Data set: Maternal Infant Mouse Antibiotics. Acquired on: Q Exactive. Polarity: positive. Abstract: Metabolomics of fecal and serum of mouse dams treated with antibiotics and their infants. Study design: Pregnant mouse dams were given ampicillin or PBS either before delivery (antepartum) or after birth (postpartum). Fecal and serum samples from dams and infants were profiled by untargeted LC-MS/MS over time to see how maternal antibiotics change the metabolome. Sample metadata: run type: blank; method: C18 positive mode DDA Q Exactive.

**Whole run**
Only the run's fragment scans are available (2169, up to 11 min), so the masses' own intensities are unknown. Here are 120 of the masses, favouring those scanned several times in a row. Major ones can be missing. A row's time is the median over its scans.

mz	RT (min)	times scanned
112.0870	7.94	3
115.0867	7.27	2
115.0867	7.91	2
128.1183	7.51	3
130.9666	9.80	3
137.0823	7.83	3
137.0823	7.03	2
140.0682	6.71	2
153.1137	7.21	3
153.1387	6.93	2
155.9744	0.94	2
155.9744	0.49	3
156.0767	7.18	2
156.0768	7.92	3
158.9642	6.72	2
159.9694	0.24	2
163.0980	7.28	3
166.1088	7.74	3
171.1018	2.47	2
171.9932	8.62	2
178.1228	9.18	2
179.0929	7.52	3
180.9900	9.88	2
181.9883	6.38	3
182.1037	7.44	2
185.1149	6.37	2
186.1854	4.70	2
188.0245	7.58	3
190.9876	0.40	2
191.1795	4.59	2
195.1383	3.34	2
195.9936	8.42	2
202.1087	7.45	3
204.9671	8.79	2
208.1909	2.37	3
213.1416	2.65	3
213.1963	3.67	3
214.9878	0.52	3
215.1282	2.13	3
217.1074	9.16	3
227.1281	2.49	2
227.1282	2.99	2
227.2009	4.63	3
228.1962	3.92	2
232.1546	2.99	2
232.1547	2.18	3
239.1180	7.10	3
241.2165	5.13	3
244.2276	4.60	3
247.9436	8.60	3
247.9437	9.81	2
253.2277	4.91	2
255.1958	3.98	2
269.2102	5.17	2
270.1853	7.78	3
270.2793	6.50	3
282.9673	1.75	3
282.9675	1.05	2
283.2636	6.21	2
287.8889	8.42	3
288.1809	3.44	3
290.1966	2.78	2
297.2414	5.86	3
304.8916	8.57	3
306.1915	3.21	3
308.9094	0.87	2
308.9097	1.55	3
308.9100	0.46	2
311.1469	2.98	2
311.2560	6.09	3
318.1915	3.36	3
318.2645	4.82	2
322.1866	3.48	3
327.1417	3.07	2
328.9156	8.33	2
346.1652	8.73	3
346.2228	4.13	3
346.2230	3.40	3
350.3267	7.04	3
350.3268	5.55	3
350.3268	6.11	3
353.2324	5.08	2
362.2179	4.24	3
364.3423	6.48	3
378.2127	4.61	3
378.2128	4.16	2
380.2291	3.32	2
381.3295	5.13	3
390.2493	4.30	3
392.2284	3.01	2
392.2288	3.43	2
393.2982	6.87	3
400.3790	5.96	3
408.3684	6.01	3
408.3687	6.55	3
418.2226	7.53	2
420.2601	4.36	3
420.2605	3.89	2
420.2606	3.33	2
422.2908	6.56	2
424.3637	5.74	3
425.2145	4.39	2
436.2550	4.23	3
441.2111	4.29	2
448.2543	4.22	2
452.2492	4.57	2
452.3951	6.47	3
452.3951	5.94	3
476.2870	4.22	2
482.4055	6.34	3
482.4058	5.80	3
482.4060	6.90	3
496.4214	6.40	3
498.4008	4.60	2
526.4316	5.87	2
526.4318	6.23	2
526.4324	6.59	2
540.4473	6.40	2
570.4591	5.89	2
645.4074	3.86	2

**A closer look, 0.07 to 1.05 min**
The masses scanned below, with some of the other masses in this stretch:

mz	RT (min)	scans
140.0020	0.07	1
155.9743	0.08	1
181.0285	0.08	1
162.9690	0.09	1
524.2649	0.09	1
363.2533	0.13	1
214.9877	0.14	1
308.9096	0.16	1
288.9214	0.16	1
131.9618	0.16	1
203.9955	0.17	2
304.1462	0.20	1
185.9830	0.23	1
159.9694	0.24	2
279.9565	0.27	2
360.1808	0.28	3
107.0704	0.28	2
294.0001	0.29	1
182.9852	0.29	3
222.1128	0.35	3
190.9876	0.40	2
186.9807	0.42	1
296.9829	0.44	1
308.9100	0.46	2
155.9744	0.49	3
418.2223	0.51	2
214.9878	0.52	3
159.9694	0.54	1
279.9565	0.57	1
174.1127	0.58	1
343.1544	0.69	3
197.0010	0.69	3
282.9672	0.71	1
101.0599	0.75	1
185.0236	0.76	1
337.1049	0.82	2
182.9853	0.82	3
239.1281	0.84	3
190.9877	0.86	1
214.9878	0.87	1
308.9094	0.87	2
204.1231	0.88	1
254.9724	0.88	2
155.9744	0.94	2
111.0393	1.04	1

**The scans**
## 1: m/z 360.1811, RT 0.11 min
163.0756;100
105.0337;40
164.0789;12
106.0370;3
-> [M+NH4]+ of C20H22O5; best candidate, uncertain: Di(propylene glycol) dibenzoate, CC(COCC(C)OC(=O)c1ccccc1)OC(=O)c1ccccc1. Likely class: Benzene and substituted derivatives.
Fragment ions: 163.0756 = C10H11O2+; 105.0337 = C7H5O+
Ranked candidates for C20H22O5 [M+NH4]+: Di(propylene glycol) dibenzoate, CC(COCC(C)OC(=O)c1ccccc1)OC(=O)c1ccccc1: 0.63; 2-(2-benzoyloxypropoxy)propyl benzoate, CC(COC(=O)c1ccccc1)OCC(C)OC(=O)c1ccccc1: 0.14; 2-(1-benzoyloxypropan-2-yloxy)propyl benzoate, CC(COC(=O)c1ccccc1)OC(C)COC(=O)c1ccccc1: 0.06; 3-(3-benzoyloxypropoxy)propyl benzoate, O=C(OCCCOCCCOC(=O)c1ccccc1)c1ccccc1: 0.04; none of these: 0.13

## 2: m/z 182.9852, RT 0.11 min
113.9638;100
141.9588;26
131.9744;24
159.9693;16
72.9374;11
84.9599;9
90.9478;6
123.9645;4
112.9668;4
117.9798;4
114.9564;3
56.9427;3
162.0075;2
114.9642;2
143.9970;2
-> Reads as inorganic or metal-containing ion.

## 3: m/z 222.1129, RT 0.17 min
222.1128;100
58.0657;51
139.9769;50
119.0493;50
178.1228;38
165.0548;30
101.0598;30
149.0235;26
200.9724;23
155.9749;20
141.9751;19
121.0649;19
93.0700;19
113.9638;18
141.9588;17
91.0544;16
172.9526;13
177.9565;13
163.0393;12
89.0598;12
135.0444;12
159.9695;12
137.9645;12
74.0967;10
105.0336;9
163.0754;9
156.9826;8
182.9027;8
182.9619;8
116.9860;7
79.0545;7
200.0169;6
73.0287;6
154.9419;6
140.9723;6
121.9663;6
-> C12H16NO3+; most likely C12H15NO3 as [M+H]+. No structure assigned.
Fragment ions: 222.1128 = C12H16NO3+ (precursor); 178.1228 = C11H16NO+; 165.0548 = C9H9O3+; 163.0754 = C10H11O2+; 163.0393 = C9H7O3+; 149.0235 = C8H5O3+; 135.0444 = C8H7O2+; 121.0649 = C8H9O+; 119.0493 = C8H7O+; 105.0336 = C7H5O+; 101.0598 = C5H9O2+; 93.0700 = C7H9+; 91.0544 = C7H7+; 79.0545 = C6H7+; 74.0967 = C4H12N+; 73.0287 = C3H5O2+; 58.0657 = C3H8N+

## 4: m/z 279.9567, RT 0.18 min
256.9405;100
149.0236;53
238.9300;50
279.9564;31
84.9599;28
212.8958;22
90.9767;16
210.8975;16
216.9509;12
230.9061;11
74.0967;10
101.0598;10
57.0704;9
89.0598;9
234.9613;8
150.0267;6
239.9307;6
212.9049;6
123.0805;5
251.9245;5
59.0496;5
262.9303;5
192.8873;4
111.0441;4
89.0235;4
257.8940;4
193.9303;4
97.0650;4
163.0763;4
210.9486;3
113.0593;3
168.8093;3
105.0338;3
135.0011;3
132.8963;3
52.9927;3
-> Reads as inorganic or metal-containing ion.

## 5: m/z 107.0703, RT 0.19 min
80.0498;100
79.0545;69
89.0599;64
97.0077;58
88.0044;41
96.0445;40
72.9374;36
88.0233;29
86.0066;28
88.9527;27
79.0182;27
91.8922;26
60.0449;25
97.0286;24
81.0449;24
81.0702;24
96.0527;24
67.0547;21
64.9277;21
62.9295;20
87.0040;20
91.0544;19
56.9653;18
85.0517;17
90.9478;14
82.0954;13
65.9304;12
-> C4H11O3+; most likely C4H10O3 as [M+H]+. No structure assigned. Some main peaks are unassigned, so the spectrum may be mixed.

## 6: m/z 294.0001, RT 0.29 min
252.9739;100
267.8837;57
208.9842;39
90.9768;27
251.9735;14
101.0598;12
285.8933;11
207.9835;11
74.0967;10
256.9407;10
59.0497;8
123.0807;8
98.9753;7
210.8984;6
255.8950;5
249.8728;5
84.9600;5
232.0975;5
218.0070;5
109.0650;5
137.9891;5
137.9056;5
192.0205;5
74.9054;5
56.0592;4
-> Reads as inorganic or metal-containing ion.

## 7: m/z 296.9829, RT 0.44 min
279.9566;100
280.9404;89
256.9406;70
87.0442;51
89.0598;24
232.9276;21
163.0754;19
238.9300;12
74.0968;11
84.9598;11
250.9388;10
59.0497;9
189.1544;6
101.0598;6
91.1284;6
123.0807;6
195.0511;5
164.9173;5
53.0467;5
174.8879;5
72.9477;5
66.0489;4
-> Losses from the precursor: NH3 to 279.9566. Small ions: 89.0598 C4H9O2+, 87.0442 C4H7O2+, 74.0968 C4H12N+, 59.0497 C3H7O+.

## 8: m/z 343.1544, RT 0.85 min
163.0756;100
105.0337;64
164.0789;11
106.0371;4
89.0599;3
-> [M+H]+ of C20H22O5; best candidate, uncertain: Di(propylene glycol) dibenzoate, CC(COCC(C)OC(=O)c1ccccc1)OC(=O)c1ccccc1. Likely class: Benzene and substituted derivatives.
Fragment ions: 163.0756 = C10H11O2+; 105.0337 = C7H5O+
Ranked candidates for C20H22O5 [M+H]+: Di(propylene glycol) dibenzoate, CC(COCC(C)OC(=O)c1ccccc1)OC(=O)c1ccccc1: 0.61; 2-(2-benzoyloxypropoxy)propyl benzoate, CC(COC(=O)c1ccccc1)OCC(C)OC(=O)c1ccccc1: 0.11; 3-(3-benzoyloxypropoxy)propyl benzoate, O=C(OCCCOCCCOC(=O)c1ccccc1)c1ccccc1: 0.10; 2-(1-benzoyloxypropan-2-yloxy)propyl benzoate, CC(COC(=O)c1ccccc1)OC(C)COC(=O)c1ccccc1: 0.09; none of these: 0.09

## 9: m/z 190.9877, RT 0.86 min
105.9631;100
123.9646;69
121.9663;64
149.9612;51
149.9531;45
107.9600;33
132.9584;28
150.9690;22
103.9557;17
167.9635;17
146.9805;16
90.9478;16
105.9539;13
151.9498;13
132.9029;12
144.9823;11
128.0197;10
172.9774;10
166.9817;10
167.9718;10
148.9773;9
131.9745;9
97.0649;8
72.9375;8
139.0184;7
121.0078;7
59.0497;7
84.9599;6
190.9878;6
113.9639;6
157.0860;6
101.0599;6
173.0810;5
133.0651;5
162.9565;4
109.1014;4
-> Reads as inorganic or metal-containing ion.

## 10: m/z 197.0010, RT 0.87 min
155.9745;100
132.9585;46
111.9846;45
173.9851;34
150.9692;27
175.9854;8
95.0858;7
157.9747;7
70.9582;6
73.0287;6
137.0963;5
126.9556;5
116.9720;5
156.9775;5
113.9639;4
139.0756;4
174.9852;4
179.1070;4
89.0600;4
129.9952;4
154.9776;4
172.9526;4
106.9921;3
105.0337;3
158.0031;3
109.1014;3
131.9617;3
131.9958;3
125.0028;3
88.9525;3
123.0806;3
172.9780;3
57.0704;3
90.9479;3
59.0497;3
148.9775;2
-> Reads as inorganic or metal-containing ion.

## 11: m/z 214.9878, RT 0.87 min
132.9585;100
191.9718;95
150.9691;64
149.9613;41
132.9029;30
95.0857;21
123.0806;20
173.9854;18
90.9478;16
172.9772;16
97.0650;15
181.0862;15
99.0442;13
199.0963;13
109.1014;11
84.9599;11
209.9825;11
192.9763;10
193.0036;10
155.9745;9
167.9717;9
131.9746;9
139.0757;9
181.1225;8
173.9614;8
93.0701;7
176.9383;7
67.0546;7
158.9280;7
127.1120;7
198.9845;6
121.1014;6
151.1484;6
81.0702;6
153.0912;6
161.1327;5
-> Reads as inorganic or metal-containing ion.

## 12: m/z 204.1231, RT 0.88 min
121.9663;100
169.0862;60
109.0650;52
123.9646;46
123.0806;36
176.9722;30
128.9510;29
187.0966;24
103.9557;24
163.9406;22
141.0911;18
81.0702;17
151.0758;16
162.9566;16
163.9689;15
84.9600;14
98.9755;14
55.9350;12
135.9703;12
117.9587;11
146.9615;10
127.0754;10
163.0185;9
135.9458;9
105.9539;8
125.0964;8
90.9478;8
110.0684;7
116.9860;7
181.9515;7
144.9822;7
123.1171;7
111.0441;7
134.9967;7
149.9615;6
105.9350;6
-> C9H18NO4+; most likely C9H14O4 as [M+NH4]+. No structure assigned. Some main peaks are unassigned, so the spectrum may be mixed.

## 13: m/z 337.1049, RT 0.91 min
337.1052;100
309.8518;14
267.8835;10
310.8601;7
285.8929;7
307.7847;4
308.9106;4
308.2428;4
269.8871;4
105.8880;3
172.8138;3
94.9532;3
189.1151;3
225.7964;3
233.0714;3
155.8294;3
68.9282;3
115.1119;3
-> The ion is C18H18NaO5+. This ion alone may not settle the call.

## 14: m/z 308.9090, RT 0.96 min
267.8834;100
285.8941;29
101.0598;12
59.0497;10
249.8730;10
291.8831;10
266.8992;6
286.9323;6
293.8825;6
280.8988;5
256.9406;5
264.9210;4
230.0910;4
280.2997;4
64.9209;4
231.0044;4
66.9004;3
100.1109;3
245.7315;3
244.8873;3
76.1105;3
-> Small ions: 101.0598 C5H9O2+, 59.0497 C3H7O+.

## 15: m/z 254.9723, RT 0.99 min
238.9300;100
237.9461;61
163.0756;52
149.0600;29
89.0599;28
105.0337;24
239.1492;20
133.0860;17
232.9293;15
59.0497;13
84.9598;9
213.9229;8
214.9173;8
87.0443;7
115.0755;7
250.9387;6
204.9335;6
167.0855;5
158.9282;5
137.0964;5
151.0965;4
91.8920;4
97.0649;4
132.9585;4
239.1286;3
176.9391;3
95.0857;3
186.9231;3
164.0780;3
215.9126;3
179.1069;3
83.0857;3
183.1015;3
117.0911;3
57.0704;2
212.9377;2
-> Losses from the precursor: NH3 to 237.9461.

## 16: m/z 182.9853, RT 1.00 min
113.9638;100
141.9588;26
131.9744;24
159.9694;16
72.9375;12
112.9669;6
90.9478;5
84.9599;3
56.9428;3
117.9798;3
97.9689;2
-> Reads as inorganic or metal-containing ion.

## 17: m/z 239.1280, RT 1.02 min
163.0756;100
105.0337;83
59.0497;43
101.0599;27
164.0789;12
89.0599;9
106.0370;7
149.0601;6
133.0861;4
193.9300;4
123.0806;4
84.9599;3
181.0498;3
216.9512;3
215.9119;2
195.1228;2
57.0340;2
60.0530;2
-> Tentative composition C13H19O4+.
Fragment ions: 163.0756 = C10H11O2+; 149.0601 = C9H9O2+; 133.0861 = C6H13O3+; 105.0337 = C7H5O+; 101.0599 = C5H9O2+; 89.0599 = C4H9O2+; 59.0497 = C3H7O+

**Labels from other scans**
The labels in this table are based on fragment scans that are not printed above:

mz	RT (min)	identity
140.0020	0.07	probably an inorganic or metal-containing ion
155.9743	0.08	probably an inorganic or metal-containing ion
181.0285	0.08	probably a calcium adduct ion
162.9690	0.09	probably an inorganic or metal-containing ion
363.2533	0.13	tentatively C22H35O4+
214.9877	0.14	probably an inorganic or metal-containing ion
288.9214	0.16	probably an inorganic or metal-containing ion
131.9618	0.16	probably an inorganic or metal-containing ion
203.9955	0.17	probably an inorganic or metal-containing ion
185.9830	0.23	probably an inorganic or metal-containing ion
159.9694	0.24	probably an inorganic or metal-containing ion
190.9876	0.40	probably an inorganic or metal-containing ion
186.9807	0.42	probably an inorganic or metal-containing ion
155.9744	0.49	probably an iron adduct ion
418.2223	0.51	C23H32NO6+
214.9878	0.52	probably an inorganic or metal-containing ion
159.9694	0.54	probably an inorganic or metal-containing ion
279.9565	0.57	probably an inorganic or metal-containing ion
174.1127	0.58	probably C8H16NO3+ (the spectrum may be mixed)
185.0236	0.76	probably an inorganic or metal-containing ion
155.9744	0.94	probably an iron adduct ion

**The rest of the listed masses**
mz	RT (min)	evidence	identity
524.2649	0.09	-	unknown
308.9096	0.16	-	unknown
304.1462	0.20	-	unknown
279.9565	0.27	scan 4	probably an inorganic or metal-containing ion
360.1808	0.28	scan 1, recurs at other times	tentatively Di(propylene glycol) dibenzoate, C20H22O5 [M+NH4]+, usually a lab contaminant (perhaps background, or a peak's tail)
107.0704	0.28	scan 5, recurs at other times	probably C4H10O3 [M+H]+ (the spectrum may be mixed) (perhaps background, or a peak's tail)
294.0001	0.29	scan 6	probably an inorganic or metal-containing ion
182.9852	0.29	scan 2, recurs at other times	probably an inorganic or metal-containing ion (perhaps background, or a peak's tail)
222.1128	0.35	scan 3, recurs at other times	probably C12H15NO3 [M+H]+ (perhaps background, or a peak's tail)
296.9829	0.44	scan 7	unknown
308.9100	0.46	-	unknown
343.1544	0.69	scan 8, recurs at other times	tentatively Di(propylene glycol) dibenzoate, C20H22O5 [M+H]+, usually a lab contaminant (perhaps background, or a peak's tail)
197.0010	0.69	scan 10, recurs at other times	probably an inorganic or metal-containing ion (perhaps background, or a peak's tail)
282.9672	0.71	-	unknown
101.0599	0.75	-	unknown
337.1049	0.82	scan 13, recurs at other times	probably C18H18NaO5+ (perhaps background, or a peak's tail)
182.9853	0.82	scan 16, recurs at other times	probably an inorganic or metal-containing ion (perhaps background, or a peak's tail)
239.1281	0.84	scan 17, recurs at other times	tentatively C13H19O4+ (perhaps background, or a peak's tail)
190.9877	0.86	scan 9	probably an inorganic or metal-containing ion
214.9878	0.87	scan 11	probably an inorganic or metal-containing ion
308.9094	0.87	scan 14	unknown
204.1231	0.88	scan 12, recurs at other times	probably C9H14O4 [M+NH4]+ (the spectrum may be mixed) (perhaps background, or a peak's tail)
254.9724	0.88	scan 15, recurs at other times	unknown (perhaps background, or a peak's tail)
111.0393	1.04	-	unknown